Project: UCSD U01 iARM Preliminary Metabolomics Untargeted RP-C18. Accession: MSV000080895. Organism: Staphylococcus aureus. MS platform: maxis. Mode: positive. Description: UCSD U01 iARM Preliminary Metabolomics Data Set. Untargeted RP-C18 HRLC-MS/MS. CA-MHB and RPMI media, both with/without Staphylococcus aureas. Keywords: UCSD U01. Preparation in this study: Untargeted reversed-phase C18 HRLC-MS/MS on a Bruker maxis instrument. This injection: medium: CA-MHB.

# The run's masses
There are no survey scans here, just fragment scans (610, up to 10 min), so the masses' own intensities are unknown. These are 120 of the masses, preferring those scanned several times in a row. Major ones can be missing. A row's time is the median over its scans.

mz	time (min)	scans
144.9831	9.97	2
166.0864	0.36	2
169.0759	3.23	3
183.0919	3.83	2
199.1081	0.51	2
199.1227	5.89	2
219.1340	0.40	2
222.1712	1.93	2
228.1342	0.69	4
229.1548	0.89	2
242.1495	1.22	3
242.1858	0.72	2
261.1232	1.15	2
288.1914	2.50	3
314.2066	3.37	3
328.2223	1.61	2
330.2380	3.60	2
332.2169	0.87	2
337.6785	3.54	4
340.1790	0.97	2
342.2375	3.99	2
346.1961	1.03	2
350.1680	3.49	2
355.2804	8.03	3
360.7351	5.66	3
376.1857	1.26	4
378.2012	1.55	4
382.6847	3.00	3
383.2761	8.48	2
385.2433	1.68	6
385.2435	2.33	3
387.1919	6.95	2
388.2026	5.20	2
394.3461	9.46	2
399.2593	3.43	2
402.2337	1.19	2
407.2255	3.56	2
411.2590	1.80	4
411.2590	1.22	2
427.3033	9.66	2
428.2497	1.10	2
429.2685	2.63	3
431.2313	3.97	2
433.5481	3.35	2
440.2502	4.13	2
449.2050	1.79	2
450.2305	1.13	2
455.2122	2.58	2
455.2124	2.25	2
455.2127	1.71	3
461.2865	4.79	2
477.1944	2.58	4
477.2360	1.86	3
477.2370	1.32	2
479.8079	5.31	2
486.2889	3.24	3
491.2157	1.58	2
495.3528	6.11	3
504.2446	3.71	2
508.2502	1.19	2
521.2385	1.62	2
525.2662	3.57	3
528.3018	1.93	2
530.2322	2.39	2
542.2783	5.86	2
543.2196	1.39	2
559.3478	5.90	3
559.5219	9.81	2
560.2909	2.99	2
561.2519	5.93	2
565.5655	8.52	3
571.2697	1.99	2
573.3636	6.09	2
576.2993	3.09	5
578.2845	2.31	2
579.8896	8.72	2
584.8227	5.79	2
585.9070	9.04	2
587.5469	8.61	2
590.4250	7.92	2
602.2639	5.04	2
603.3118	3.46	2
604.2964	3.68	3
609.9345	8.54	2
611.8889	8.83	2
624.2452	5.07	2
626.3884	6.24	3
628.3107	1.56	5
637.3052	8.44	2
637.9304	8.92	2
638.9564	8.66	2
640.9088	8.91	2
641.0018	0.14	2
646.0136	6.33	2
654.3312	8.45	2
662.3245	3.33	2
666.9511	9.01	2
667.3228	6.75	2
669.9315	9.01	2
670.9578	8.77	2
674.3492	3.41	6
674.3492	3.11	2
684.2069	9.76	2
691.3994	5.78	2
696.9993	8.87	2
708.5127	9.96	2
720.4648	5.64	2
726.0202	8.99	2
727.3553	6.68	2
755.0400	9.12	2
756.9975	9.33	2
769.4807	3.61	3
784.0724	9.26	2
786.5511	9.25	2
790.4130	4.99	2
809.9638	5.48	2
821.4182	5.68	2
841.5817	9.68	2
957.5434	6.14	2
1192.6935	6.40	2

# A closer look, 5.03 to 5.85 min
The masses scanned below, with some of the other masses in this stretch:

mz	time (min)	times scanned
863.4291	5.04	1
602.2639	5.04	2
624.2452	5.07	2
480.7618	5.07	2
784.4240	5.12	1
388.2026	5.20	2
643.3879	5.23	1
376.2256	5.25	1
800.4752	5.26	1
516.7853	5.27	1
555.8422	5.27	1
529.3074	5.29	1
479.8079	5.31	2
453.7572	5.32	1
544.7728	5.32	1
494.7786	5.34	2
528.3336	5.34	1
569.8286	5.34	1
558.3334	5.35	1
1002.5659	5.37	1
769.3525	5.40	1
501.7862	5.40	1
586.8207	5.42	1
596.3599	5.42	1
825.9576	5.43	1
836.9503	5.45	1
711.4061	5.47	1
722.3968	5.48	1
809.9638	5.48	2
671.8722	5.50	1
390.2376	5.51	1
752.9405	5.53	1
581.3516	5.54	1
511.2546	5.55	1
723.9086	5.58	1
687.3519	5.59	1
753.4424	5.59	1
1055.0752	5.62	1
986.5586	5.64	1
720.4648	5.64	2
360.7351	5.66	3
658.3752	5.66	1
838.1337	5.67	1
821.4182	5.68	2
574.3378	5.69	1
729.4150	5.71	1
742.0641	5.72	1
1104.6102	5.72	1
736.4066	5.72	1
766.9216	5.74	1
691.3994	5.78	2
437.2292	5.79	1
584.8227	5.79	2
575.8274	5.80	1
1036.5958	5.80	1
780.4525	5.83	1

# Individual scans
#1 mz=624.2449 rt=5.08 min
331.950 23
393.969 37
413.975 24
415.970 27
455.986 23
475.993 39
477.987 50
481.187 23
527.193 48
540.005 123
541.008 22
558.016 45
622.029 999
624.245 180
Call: Ion formula C29H39N5NaO7S+; adduct and structure open. Another ion of the same compound would help confirm this. Some main peaks are unassigned, so the spectrum may be mixed.

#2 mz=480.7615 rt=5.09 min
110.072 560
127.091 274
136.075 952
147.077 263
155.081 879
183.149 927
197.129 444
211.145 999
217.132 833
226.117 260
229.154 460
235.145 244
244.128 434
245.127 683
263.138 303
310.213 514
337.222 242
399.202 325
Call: Unassigned.

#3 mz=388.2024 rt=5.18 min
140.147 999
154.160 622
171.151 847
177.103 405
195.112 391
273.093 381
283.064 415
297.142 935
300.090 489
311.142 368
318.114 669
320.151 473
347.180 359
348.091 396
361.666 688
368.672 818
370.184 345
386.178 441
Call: Neutral losses: C3H9NO2 to 297.142. Low-mass fragments fit 154.160 C10H20N+.

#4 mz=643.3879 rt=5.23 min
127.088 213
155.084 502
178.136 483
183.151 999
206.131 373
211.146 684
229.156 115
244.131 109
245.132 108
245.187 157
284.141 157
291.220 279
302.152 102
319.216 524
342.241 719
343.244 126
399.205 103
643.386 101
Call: C33H51N6O7+; most likely C33H50N6O7 as [M+H]+. No structure assigned. (p = 0.83). Class: Polypeptides.
Peaks:
- 643.386 C33H51N6O7+ precursor
- 399.205 C21H27N4O4+
- 245.187 C12H25N2O3+
- 229.156 C11H21N2O3+
- 211.146 C11H19N2O2+
- 183.151 C10H19N2O+
- 155.084 C7H11N2O2+
- 127.088 C6H11N2O+
Ranked candidates for C33H50N6O7 [M+H]+:
- CCC(C)C(NC(=O)C(NC(=O)C1CCCN1C(=O)C(Cc1ccccc1)NC(=O)C1CCCN1C(=O)CN)C(C)CC)C(=O)O 9%
- CCC(C)C(NC(=O)C1CCCN1C(=O)C(Cc1ccccc1)NC(=O)C1CCCN1C(=O)CN)C(=O)NC(CC(C)C)C(=O)O 3%
- none of these 88%

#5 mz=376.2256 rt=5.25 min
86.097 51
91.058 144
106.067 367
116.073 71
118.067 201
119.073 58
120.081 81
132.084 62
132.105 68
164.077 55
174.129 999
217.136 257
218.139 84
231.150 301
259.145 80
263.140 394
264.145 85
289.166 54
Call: Ion formula probably C20H30N3O4+. A better scan would help confirm this. (p = 0.85).
Peaks:
- 263.140 C14H19N2O3+
- 259.145 C15H19N2O2+
- 231.150 C14H19N2O+
- 217.136 C13H17N2O+
- 174.129 C12H16N+
- 120.081 C8H10N+
- 118.067 C8H8N+
- 116.073 C5H10NO2+
- 86.097 C5H12N+

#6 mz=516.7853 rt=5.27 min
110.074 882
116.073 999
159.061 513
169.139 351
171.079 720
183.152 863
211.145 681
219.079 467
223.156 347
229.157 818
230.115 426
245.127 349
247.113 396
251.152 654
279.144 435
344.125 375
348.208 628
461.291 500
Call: Low-mass fragments fit 116.073 C5H10NO2+.

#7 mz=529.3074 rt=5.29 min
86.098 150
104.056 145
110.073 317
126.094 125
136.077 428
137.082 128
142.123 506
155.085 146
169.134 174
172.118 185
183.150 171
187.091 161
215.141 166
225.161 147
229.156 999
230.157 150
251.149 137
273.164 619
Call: Low-mass fragments fit 126.094 C7H12NO+, 86.098 C5H12N+. Commonly read as 86.098 (leucine or isoleucine immonium), though other structures fit.

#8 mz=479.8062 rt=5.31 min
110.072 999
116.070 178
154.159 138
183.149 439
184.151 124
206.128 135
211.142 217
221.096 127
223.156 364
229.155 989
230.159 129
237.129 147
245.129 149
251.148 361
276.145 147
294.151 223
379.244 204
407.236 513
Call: Low-mass fragments fit 154.159 C10H20N+, 116.070 C5H10NO2+.

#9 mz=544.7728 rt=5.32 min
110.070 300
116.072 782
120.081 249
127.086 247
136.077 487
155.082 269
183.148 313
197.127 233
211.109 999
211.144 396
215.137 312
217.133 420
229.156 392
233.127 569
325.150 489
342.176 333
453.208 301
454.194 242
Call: Low-mass fragments fit 116.072 C5H10NO2+.

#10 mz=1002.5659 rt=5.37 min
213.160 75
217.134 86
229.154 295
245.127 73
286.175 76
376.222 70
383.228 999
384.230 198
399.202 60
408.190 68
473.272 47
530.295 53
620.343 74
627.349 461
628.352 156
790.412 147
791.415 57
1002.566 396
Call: C52H76N9O11+; most likely C52H75N9O11 as [M+H]+. No structure assigned. (p = 0.88).
Peaks:
- 1002.566 C52H76N9O11+ precursor
- 217.134 C13H17N2O+

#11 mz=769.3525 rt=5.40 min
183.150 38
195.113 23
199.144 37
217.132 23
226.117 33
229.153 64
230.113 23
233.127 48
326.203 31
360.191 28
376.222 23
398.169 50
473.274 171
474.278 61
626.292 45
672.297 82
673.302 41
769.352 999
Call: C39H50N6NaO9+; most likely C39H50N6O9 as [M+Na]+. No structure assigned. Another ion of the same compound would help confirm this. (p = 0.85).
Peaks:
- 769.352 C39H50N6NaO9+ precursor
- 183.150 C10H19N2O+

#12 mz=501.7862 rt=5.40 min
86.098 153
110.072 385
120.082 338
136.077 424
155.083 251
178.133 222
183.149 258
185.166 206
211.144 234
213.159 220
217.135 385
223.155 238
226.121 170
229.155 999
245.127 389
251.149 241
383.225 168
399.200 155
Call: Low-mass fragments fit 86.098 C5H12N+. Commonly read as 86.098 (leucine or isoleucine immonium), though other structures fit.

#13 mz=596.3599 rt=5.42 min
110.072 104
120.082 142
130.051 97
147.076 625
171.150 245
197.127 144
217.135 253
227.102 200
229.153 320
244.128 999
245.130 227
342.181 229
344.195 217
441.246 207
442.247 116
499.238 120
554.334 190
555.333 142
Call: Not annotated.

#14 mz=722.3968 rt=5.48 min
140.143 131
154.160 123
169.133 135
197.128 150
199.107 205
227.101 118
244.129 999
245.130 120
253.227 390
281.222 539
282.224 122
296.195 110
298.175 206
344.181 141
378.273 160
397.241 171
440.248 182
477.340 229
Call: Low-mass fragments fit 154.160 C10H20N+, 140.143 C9H18N+.

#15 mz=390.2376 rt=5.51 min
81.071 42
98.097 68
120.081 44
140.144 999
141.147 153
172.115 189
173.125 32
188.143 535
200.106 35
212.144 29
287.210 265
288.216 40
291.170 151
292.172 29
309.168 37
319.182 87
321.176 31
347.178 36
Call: Ion formula probably C21H32N3O4+. A better scan would help confirm this. (p = 0.72).
Peaks:
- 319.182 C21H23N2O+
- 291.170 C16H23N2O3+
- 188.143 C13H18N+
- 140.144 C9H18N+
- 120.081 C8H10N+
- 98.097 C6H12N+
- 81.071 C6H9+

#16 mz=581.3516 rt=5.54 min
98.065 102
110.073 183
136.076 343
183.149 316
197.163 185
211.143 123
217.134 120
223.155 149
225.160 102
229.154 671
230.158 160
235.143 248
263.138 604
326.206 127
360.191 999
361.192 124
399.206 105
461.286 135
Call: Unassigned.

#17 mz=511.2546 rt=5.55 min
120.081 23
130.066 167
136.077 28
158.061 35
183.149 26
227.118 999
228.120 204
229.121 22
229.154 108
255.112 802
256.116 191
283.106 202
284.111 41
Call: C27H35N4O6+; most likely C27H34N4O6 as [M+H]+. No structure assigned. (p = 0.95).
Peaks:
- 229.154 C11H21N2O3+
- 227.118 C14H15N2O+
- 130.066 C9H8N+

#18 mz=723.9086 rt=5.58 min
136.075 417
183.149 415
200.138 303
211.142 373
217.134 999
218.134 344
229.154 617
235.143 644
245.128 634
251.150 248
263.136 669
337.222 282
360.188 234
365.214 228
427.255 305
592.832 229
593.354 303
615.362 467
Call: Unassigned.

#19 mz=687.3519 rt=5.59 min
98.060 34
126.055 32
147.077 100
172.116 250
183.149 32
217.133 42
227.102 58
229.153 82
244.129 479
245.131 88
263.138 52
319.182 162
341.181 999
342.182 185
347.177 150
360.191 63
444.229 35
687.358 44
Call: Ion formula probably C34H51N6O7S+. (p = 0.61).
Peaks:
- 687.358 C34H51N6O7S+ precursor
- 244.129 C10H18N3O4+
- 217.133 C13H17N2O+
- 172.116 C9H18NS+
- 147.077 C5H11N2O3+

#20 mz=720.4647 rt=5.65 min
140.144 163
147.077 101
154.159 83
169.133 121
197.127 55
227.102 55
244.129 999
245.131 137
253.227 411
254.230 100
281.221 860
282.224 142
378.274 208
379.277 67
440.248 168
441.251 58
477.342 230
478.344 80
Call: Low-mass fragments fit 154.159 C10H20N+, 140.144 C9H18N+.

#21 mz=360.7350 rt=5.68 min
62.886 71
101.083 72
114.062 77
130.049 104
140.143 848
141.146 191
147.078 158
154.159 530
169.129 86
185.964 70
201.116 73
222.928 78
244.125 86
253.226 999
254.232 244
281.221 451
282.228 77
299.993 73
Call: Low-mass fragments fit 154.159 C10H20N+, 140.143 C9H18N+.

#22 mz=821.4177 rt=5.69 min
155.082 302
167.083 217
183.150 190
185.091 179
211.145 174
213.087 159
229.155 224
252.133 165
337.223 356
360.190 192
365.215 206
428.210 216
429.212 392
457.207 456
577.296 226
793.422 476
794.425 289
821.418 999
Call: C41H57N8O10+; most likely C41H56N8O10 as [M+H]+. No structure assigned. (p = 0.76).
Peaks:
- 821.418 C41H57N8O10+ precursor
- 793.422 C40H57N8O9+
- 211.145 C11H19N2O2+
- 183.150 C10H19N2O+
- 167.083 C8H11N2O2+
- 155.082 C7H11N2O2+

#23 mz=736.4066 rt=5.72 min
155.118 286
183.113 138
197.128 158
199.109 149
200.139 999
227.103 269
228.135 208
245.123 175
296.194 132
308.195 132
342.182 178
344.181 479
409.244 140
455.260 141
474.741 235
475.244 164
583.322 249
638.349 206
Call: No annotation.

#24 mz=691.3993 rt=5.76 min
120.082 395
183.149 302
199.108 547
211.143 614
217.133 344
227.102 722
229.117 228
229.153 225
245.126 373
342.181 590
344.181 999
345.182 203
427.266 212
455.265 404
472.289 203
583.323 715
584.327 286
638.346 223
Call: Low-mass fragments fit 120.082 C8H10N+. Commonly read as 120.082 (phenylalanine immonium), though other structures fit.

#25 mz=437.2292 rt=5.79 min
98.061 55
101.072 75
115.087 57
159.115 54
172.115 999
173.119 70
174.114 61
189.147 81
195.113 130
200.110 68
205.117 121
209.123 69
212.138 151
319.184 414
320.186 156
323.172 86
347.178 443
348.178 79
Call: Low-mass fragments fit 115.087 C5H11N2O+, 101.072 C4H9N2O+.

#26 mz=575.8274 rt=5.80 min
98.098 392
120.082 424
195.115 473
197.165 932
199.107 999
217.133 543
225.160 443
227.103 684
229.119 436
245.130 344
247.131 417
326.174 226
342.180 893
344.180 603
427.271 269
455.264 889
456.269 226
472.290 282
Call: Low-mass fragments fit 98.098 C6H12N+.

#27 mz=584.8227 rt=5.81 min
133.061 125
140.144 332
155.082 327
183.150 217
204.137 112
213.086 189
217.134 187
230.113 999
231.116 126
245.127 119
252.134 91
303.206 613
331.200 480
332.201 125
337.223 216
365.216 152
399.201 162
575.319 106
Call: Low-mass fragments fit 140.144 C9H18N+.

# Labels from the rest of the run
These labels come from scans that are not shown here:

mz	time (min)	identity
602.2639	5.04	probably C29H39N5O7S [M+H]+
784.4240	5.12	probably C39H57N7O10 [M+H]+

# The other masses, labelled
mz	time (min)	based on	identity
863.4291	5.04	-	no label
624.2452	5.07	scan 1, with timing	probably [M+Na]+ of the molecule that gives 602.2639 (C29H39N5O7S)
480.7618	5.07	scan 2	no label
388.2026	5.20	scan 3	no label
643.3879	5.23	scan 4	probably C33H50N6O7 [M+H]+
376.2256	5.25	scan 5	tentatively C20H30N3O4+
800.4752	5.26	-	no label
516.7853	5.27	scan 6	no label
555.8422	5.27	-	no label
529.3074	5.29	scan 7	no label
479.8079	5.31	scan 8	no label
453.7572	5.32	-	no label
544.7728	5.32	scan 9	no label
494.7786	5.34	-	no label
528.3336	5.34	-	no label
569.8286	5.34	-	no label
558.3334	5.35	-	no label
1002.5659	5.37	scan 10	probably C52H75N9O11 [M+H]+
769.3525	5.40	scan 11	probably C39H50N6O9 [M+Na]+
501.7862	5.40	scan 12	no label
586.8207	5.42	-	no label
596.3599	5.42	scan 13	no label
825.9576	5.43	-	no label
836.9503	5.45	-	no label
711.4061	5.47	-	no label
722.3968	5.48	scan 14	no label
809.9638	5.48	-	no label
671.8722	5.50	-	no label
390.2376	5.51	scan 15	tentatively C21H32N3O4+
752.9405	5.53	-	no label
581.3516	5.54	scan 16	no label
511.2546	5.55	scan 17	probably C27H34N4O6 [M+H]+
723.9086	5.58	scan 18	no label
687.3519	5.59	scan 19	tentatively C34H51N6O7S+
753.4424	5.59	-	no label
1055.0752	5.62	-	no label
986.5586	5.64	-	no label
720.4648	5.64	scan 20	no label
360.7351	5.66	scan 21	no label
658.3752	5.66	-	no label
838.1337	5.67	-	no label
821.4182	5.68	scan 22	probably C41H56N8O10 [M+H]+
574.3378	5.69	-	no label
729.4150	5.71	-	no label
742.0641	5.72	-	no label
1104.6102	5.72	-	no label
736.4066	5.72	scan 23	no label
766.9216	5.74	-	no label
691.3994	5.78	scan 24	no label
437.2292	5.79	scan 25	no label
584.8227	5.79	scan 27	no label
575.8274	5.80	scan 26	no label
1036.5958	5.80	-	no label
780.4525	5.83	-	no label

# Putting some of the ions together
- At 5.04 min, 2 masses probably come from one molecule, C29H39N5O7S: 602.2639 [M+H]+ and 624.2452 [M+Na]+.